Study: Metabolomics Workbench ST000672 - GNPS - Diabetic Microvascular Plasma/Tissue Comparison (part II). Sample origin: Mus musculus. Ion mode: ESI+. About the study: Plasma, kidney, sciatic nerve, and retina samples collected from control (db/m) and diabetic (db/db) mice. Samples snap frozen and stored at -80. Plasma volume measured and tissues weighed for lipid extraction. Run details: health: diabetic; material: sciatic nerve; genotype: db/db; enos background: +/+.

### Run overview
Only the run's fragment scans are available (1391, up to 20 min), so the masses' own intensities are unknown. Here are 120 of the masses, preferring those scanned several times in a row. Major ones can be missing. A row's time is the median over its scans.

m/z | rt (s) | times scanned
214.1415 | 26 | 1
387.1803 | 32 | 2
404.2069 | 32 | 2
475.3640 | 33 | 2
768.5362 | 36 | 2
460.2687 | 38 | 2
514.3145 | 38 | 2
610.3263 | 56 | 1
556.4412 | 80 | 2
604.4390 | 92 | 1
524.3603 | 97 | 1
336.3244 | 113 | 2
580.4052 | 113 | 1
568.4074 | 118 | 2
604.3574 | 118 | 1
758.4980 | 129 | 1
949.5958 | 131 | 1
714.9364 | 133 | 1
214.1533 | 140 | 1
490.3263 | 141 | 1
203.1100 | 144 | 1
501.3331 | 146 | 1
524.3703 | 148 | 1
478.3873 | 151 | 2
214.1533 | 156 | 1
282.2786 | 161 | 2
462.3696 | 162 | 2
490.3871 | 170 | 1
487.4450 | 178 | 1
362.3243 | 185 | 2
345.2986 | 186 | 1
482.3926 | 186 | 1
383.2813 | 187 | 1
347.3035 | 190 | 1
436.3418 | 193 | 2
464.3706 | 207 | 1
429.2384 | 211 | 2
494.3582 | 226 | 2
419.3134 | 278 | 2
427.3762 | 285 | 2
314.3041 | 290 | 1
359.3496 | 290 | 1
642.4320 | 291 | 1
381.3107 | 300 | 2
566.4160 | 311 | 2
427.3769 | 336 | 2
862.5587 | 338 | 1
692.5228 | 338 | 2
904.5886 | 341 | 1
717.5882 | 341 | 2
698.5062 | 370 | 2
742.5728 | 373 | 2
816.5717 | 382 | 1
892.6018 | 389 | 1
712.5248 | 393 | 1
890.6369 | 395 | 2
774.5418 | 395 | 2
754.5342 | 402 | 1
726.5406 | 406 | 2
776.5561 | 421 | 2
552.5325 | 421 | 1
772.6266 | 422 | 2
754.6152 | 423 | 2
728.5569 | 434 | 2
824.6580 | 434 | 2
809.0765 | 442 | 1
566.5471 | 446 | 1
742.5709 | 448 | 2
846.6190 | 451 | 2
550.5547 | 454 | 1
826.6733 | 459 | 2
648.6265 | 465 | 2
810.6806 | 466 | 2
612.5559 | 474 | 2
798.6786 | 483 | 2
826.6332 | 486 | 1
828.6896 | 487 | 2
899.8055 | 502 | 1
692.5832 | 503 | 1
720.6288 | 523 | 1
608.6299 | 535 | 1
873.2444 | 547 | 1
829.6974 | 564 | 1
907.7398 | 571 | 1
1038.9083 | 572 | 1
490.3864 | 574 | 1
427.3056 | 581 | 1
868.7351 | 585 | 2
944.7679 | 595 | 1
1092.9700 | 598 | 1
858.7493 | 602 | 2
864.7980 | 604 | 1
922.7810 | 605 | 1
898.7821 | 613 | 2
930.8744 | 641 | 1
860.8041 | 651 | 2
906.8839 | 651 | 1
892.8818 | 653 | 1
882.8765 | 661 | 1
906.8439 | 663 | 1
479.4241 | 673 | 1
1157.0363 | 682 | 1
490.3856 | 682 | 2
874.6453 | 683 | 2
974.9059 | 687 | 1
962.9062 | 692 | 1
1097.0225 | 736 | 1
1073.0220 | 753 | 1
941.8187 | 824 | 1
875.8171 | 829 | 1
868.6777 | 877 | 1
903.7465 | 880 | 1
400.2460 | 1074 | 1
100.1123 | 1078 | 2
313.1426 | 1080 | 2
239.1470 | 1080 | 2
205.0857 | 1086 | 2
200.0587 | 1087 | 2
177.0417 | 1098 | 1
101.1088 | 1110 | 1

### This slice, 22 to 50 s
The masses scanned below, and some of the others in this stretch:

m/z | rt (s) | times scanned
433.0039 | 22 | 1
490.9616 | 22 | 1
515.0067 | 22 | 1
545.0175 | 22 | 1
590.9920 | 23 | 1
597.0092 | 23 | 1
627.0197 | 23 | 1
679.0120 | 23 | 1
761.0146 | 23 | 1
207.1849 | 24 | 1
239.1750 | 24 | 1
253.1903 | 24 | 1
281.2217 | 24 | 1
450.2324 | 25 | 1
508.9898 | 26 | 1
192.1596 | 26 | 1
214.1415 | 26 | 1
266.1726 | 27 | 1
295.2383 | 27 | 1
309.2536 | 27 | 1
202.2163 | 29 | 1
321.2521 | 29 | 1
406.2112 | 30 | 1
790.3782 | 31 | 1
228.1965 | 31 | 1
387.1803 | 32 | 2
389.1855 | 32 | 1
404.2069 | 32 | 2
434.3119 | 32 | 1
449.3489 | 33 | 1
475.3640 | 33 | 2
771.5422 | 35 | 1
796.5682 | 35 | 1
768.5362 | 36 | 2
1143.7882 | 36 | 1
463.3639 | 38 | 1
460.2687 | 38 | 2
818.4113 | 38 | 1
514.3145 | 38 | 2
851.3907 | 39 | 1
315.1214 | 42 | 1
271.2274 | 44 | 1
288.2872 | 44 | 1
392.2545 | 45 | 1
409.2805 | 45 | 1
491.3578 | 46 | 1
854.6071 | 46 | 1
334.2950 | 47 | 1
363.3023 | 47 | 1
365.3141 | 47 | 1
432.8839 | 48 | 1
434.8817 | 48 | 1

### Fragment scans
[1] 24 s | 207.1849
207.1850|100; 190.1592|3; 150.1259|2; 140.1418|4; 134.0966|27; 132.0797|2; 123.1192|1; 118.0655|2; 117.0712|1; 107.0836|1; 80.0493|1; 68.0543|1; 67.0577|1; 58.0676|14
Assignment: Ion formula probably C13H23N2+. The call may need more than this one scan. (p = 0.80).
Fragment ions: m/z 207.1850 C13H23N2+ (precursor); m/z 190.1592 C13H20N+; m/z 134.0966 C9H12N+
Candidates for C13H22N2 [M+H]+, with the chance of each: 11% 2,2,6,6-tetramethyl-4-pyrrol-1-ylpiperidine, CC1(C)CC(n2cccc2)CC(C)(C)N1; 5% 2,2,6,6-tetramethyl-4-(1H-pyrrol-2-yl)piperidine, CC1(C)CC(c2ccc[nH]2)CC(C)(C)N1; 84% something else

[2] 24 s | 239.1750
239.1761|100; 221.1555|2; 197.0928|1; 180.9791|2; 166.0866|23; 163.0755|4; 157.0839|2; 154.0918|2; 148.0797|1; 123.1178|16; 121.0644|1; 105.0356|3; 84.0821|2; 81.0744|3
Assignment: Likely formula C13H22N2O2 ([M+H]+, ion C13H23N2O2+). This scan alone may not settle the call. (p = 0.92).
Fragment ions: m/z 239.1761 C13H23N2O2+ (precursor); m/z 166.0866 C9H12NO2+; m/z 123.1178 C9H15+; m/z 121.0644 C8H9O+
Candidates for C13H22N2O2 [M+H]+, with the chance of each: 44% 1-(2,2,6,6-tetramethylpiperidin-4-yl)pyrrolidine-2,5-dione, CC1(C)CC(N2C(=O)CCC2=O)CC(C)(C)N1; 11% 1-(2,2,6,6-tetramethylpiperidin-4-yl)pyrrolidine-2,4-dione, CC1(C)CC(N2CC(=O)CC2=O)CC(C)(C)N1; 3% 3-(2,2,6,6-tetramethylpiperidin-4-yl)pyrrolidine-2,5-dione, CC1(C)CC(C2CC(=O)NC2=O)CC(C)(C)N1; 42% something else

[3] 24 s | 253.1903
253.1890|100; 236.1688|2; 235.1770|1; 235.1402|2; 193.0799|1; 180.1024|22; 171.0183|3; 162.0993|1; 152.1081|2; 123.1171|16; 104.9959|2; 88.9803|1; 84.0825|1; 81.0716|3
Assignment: Formula candidates: C14H25N2O2+, score 0.82. If right, neutral C14H24N2O2, [M+H]+. Assuming C14H25N2O2+: fragments: 180.1024 C10H14NO2+, 152.1081 C9H14NO+, 123.1171 C9H15+.

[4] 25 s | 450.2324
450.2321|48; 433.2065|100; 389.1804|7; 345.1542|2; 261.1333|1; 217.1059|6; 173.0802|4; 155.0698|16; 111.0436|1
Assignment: [M+NH4]+ of C20H32O10, probably 1,4,7,14,17,20-hexaoxacyclohexacosane-8,13,21,26-tetrone, O=C1CCCCC(=O)OCCOCCOC(=O)CCCCC(=O)OCCOCCO1. (p = 0.74).
Fragment ions: m/z 450.2321 C20H36NO10+ (precursor); m/z 433.2065 C20H33O10+; m/z 389.1804 C18H29O9+; m/z 217.1059 C10H17O5+; m/z 173.0802 C8H13O4+; m/z 155.0698 C8H11O3+
Candidates for C20H32O10 [M+NH4]+, with the chance of each: 74% 1,4,7,14,17,20-hexaoxacyclohexacosane-8,13,21,26-tetrone, O=C1CCCCC(=O)OCCOCCOC(=O)CCCCC(=O)OCCOCCO1; 26% something else

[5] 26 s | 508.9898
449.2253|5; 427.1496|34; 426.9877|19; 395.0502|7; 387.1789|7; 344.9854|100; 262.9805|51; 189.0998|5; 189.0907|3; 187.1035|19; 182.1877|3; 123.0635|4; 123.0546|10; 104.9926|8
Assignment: Reads as inorganic or metal-containing ion. (p = 0.80)

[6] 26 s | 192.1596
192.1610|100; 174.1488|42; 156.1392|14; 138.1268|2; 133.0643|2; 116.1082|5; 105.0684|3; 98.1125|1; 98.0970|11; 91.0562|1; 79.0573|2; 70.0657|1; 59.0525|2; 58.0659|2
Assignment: Triisopropanolamine, C9H21NO3, [M+H]+, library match (level 2). SMILES CC(O)CN(CC(C)O)CC(C)O.
Fragment ions: m/z 192.1610 C9H22NO3+ (precursor); m/z 174.1488 C9H20NO2+; m/z 156.1392 C9H18NO+; m/z 138.1268 C9H16N+; m/z 98.0970 C6H12N+

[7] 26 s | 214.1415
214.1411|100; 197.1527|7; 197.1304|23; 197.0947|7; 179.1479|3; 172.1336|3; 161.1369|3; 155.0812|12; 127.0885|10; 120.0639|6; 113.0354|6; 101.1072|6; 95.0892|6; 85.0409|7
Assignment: Elutes with scan 6, and together they fit one molecule, C9H21NO3, as [M+H]+ there and [M+Na]+ here. That would make the ion C9H21NNaO3+.

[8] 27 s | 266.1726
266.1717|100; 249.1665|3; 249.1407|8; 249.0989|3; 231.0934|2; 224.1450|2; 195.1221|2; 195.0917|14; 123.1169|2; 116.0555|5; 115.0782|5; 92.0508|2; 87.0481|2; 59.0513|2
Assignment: The ion is C13H25NNaO3+. This ion alone may not settle the call.

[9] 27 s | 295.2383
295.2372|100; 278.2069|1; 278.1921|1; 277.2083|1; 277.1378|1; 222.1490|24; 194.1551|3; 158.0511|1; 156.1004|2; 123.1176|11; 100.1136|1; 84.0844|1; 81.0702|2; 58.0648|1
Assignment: Ion formula probably C17H31N2O2+. This scan alone may not settle the call. (p = 0.71).
Fragment ions: m/z 295.2372 C17H31N2O2+ (precursor); m/z 222.1490 C13H20NO2+; m/z 194.1551 C12H20NO+; m/z 123.1176 C9H15+; m/z 81.0702 C6H9+

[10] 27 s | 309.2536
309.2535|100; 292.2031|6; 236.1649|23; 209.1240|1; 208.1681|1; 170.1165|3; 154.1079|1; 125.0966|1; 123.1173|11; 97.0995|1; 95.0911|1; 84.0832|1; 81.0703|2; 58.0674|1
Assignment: Ion formula probably C18H33N2O2+. (p = 0.74).
Fragment ions: m/z 309.2535 C18H33N2O2+ (precursor); m/z 236.1649 C14H22NO2+; m/z 170.1165 C9H16NO2+; m/z 123.1173 C9H15+; m/z 81.0703 C6H9+

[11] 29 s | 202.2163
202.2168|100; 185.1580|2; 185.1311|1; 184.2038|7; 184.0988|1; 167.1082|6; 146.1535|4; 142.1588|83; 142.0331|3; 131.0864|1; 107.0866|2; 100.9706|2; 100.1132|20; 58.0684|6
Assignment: Ion formula probably C12H28NO+. The call may need more than this one scan. (p = 0.60).
Fragment ions: m/z 202.2168 C12H28NO+ (precursor); m/z 146.1535 C8H20NO+; m/z 142.1588 C9H20N+; m/z 100.1132 C6H14N+

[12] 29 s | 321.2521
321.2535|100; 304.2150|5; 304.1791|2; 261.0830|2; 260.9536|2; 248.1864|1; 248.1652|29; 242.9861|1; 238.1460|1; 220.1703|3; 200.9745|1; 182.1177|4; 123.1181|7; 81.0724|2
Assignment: Formula candidates: C19H33N2O2+, score 0.38.

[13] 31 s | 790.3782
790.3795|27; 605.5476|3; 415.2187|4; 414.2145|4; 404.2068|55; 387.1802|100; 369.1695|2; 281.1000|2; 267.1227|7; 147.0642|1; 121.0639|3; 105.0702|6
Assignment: Ion formula probably C44H56NO12+. This ion alone may not settle the call. (p = 0.67).
Fragment ions: m/z 790.3795 C44H56NO12+ (precursor); m/z 415.2187 C17H35O11+; m/z 414.2145 C20H32NO8+; m/z 404.2068 C22H30NO6+; m/z 387.1802 C22H27O6+; m/z 267.1227 C14H19O5+; m/z 105.0702 C8H9+

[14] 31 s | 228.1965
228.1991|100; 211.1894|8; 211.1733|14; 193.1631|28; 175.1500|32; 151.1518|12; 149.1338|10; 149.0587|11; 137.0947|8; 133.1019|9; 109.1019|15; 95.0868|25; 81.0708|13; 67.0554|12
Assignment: Small ions: 109.1019 C8H13+, 81.0708 C6H9+.

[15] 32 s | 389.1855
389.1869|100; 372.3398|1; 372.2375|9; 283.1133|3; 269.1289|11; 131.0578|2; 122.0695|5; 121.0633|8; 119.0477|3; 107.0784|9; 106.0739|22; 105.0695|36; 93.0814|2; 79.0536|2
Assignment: Small ions: 105.0695 C8H9+, 79.0536 C6H7+.

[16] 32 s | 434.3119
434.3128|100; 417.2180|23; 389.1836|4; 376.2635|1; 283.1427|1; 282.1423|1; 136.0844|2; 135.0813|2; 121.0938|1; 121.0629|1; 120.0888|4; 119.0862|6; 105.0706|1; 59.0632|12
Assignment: Small ions: 135.0813 C9H11O+, 119.0862 C9H11+.

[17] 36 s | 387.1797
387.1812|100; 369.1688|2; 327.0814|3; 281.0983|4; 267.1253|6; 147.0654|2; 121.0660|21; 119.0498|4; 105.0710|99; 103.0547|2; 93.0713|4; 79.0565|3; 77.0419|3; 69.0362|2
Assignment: Likely formula C22H26O6 ([M+H]+, ion C22H27O6+). (p = 0.90).
Fragment ions: m/z 387.1812 C22H27O6+ (precursor); m/z 121.0660 C8H9O+; m/z 105.0710 C8H9+
Candidates for C22H26O6 [M+H]+, with the chance of each: 51% Cc1ccc(C2OC3COC(c4ccc(C)cc4)OC3C(C(O)CO)O2)cc1; 5% Cc1ccc(C2OCC(C3OC(c4ccc(C)cc4)OC3C(O)CO)O2)cc1; 4% Cc1ccc(C2OCC(C(O)C(O)C3COC(c4ccc(C)cc4)O3)O2)cc1; 40% something else

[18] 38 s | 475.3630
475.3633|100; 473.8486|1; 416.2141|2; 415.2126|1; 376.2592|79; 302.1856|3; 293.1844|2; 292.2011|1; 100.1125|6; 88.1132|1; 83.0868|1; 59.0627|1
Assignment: Small ions: 100.1125 C6H14N+. Formula candidates: C27H47N4O3+, score 0.17.

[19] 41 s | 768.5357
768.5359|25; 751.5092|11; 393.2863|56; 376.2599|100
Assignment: Ion formula probably C42H70N7O6+. This ion alone may not settle the call. (p = 0.72).
Fragment ions: m/z 768.5359 C42H70N7O6+ (precursor); m/z 751.5092 C42H67N6O6+; m/z 393.2863 C21H37N4O3+; m/z 376.2599 C21H34N3O3+

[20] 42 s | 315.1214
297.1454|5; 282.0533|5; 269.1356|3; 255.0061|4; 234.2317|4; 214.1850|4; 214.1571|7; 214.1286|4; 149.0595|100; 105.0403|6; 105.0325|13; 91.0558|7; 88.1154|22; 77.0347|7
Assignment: [M+H]+ of C18H18O5; best candidate, uncertain: Diethylene glycol dibenzoate, O=C(OCCOCCOC(=O)c1ccccc1)c1ccccc1. This scan alone may not settle the call. (p = 0.53).
Fragment ions: m/z 149.0595 C9H9O2+; m/z 105.0325 C7H5O+
Candidates for C18H18O5 [M+H]+, with the chance of each: 53% Diethylene glycol dibenzoate, O=C(OCCOCCOC(=O)c1ccccc1)c1ccccc1; 47% something else

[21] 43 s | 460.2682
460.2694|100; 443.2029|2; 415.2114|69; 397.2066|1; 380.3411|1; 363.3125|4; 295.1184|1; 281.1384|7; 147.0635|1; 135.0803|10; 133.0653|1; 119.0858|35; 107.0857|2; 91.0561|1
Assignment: Ion formula probably C26H38NO6+. (p = 0.59).
Fragment ions: m/z 460.2694 C26H38NO6+ (precursor); m/z 415.2114 C24H31O6+; m/z 281.1384 C15H21O5+; m/z 135.0803 C9H11O+; m/z 119.0858 C9H11+

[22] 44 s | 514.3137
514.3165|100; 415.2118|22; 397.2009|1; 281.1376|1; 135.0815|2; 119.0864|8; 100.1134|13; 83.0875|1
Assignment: Small ions: 135.0815 C9H11O+, 119.0864 C9H11+.

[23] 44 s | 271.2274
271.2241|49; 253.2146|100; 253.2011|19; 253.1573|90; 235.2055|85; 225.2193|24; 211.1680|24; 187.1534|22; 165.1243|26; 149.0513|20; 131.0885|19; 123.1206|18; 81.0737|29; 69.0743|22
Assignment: The ion is C16H31O3+. This scan alone may not settle the call.

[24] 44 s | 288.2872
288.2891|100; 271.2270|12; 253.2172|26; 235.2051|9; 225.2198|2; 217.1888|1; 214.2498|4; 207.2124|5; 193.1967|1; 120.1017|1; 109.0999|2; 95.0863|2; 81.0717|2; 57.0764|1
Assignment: Unknown.

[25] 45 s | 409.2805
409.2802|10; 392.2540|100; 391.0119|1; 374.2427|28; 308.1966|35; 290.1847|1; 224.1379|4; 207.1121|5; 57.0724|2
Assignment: Ion formula probably C21H37N4O4+. (p = 0.89).
Fragment ions: m/z 409.2802 C21H37N4O4+ (precursor); m/z 392.2540 C21H34N3O4+; m/z 374.2427 C21H32N3O3+; m/z 308.1966 C16H26N3O3+; m/z 207.1121 C11H15N2O2+
Candidates for C21H33N3O4 [M+NH4]+, with the chance of each: 17% CC(C)(C)C(=O)Nc1cc(NC(=O)C(C)(C)C)c(O)c(NC(=O)C(C)(C)C)c1 (in silico); 83% something else

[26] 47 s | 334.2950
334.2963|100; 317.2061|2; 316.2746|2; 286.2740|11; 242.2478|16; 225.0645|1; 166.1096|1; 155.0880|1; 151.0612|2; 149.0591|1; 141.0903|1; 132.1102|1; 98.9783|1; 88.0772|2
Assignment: Formula candidates: C18H40NO4+, score 0.45.

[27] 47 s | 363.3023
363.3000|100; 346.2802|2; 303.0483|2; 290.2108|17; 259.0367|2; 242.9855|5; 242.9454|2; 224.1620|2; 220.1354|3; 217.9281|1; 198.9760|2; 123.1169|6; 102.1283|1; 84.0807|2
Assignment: Small ions: 123.1169 C9H15+, 102.1283 C6H16N+, 84.0807 C5H10N+.

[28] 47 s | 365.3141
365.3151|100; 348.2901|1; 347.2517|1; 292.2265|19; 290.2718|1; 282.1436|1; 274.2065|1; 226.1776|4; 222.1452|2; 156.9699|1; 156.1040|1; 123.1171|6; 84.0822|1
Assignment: Likely formula C22H40N2O2 ([M+H]+, ion C22H41N2O2+). (p = 0.97).
Fragment ions: m/z 365.3151 C22H41N2O2+ (precursor); m/z 348.2901 C22H38NO2+; m/z 292.2265 C18H30NO2+; m/z 123.1171 C9H15+
Candidates for C22H40N2O2 [M+H]+, with the chance of each: 6% CCC(C)(CC)C1C(=O)N(C2CC(C)(C)NC(C)(C)C2)C(=O)C1C(C)C; 4% CCCCCCCCCC1CC(=O)N(C2CC(C)(C)NC(C)(C)C2)C1=O (in silico); 90% something else

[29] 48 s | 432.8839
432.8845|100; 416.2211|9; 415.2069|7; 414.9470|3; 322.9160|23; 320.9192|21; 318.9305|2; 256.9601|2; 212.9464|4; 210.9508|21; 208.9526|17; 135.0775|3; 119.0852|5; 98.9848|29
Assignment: Reads as inorganic or metal-containing ion. (p = 0.80)

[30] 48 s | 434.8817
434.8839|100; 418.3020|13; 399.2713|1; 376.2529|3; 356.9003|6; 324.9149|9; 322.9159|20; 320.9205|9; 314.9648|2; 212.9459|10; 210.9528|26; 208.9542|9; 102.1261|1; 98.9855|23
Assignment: Reads as inorganic or metal-containing ion. (p = 0.80)

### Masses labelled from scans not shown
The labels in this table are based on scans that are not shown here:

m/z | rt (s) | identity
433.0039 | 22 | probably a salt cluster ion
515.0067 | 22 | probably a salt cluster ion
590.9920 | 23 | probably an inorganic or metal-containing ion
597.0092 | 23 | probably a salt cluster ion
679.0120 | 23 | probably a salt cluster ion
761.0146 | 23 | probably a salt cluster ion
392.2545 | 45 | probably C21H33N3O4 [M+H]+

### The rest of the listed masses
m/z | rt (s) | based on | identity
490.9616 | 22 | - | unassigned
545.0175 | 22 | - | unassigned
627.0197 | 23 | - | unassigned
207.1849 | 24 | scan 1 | tentatively C13H23N2+
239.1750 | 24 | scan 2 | probably C13H22N2O2 [M+H]+
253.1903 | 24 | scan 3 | unassigned
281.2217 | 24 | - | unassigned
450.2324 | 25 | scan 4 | likely 1,4,7,14,17,20-hexaoxacyclohexacosane-8,13,21,26-tetrone, C20H32O10 [M+NH4]+, usually a lab contaminant
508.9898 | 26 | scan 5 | probably an inorganic or metal-containing ion
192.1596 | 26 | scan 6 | putatively Triisopropanolamine, C9H21NO3 [M+H]+, usually a lab contaminant
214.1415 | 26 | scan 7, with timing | probably [M+Na]+ of the molecule that gives 192.1596 (putatively Triisopropanolamine), usually a lab contaminant
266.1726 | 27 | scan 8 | probably C13H25NNaO3+
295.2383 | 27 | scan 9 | tentatively C17H31N2O2+
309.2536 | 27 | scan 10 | tentatively C18H33N2O2+
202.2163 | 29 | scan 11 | tentatively C12H28NO+
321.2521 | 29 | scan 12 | unassigned
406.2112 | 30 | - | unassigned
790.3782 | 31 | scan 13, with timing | probably [2M+NH4]+ of the molecule that gives 387.1803 (C22H26O6)
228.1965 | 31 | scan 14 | unassigned
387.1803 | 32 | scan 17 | probably C22H26O6 [M+H]+
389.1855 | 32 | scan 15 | unassigned
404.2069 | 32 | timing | probably [M+NH4]+ of the molecule that gives 387.1803 (C22H26O6)
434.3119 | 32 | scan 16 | unassigned
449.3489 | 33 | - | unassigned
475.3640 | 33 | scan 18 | unassigned
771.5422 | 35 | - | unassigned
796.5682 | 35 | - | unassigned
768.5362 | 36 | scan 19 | tentatively C42H70N7O6+
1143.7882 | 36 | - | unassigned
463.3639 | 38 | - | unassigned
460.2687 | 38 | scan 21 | tentatively C26H38NO6+
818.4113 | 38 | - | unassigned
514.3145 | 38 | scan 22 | unassigned
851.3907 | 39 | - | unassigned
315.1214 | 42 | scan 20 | tentatively Diethylene glycol dibenzoate, C18H18O5 [M+H]+, usually a lab contaminant
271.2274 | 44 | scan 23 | probably C16H31O3+
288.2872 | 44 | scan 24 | unassigned
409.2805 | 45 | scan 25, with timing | tentatively C21H37N4O4+, though it may just be [M+2Na-H]+ of the molecule that gives 365.3141 (C22H40N2O2)
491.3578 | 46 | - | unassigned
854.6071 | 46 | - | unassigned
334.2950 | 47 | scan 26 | unassigned
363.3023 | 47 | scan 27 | unassigned
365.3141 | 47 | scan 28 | probably C22H40N2O2 [M+H]+
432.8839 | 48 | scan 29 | probably an inorganic or metal-containing ion
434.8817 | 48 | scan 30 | probably an inorganic or metal-containing ion

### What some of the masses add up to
- At 26 s, 2 masses probably come from one molecule, putatively Triisopropanolamine (C9H21NO3), usually a lab contaminant: 192.1596 [M+H]+ and 214.1415 [M+Na]+.
- At 32 s, 3 masses probably come from one molecule, C22H26O6: 387.1803 [M+H]+, 404.2069 [M+NH4]+ and 790.3782 [2M+NH4]+.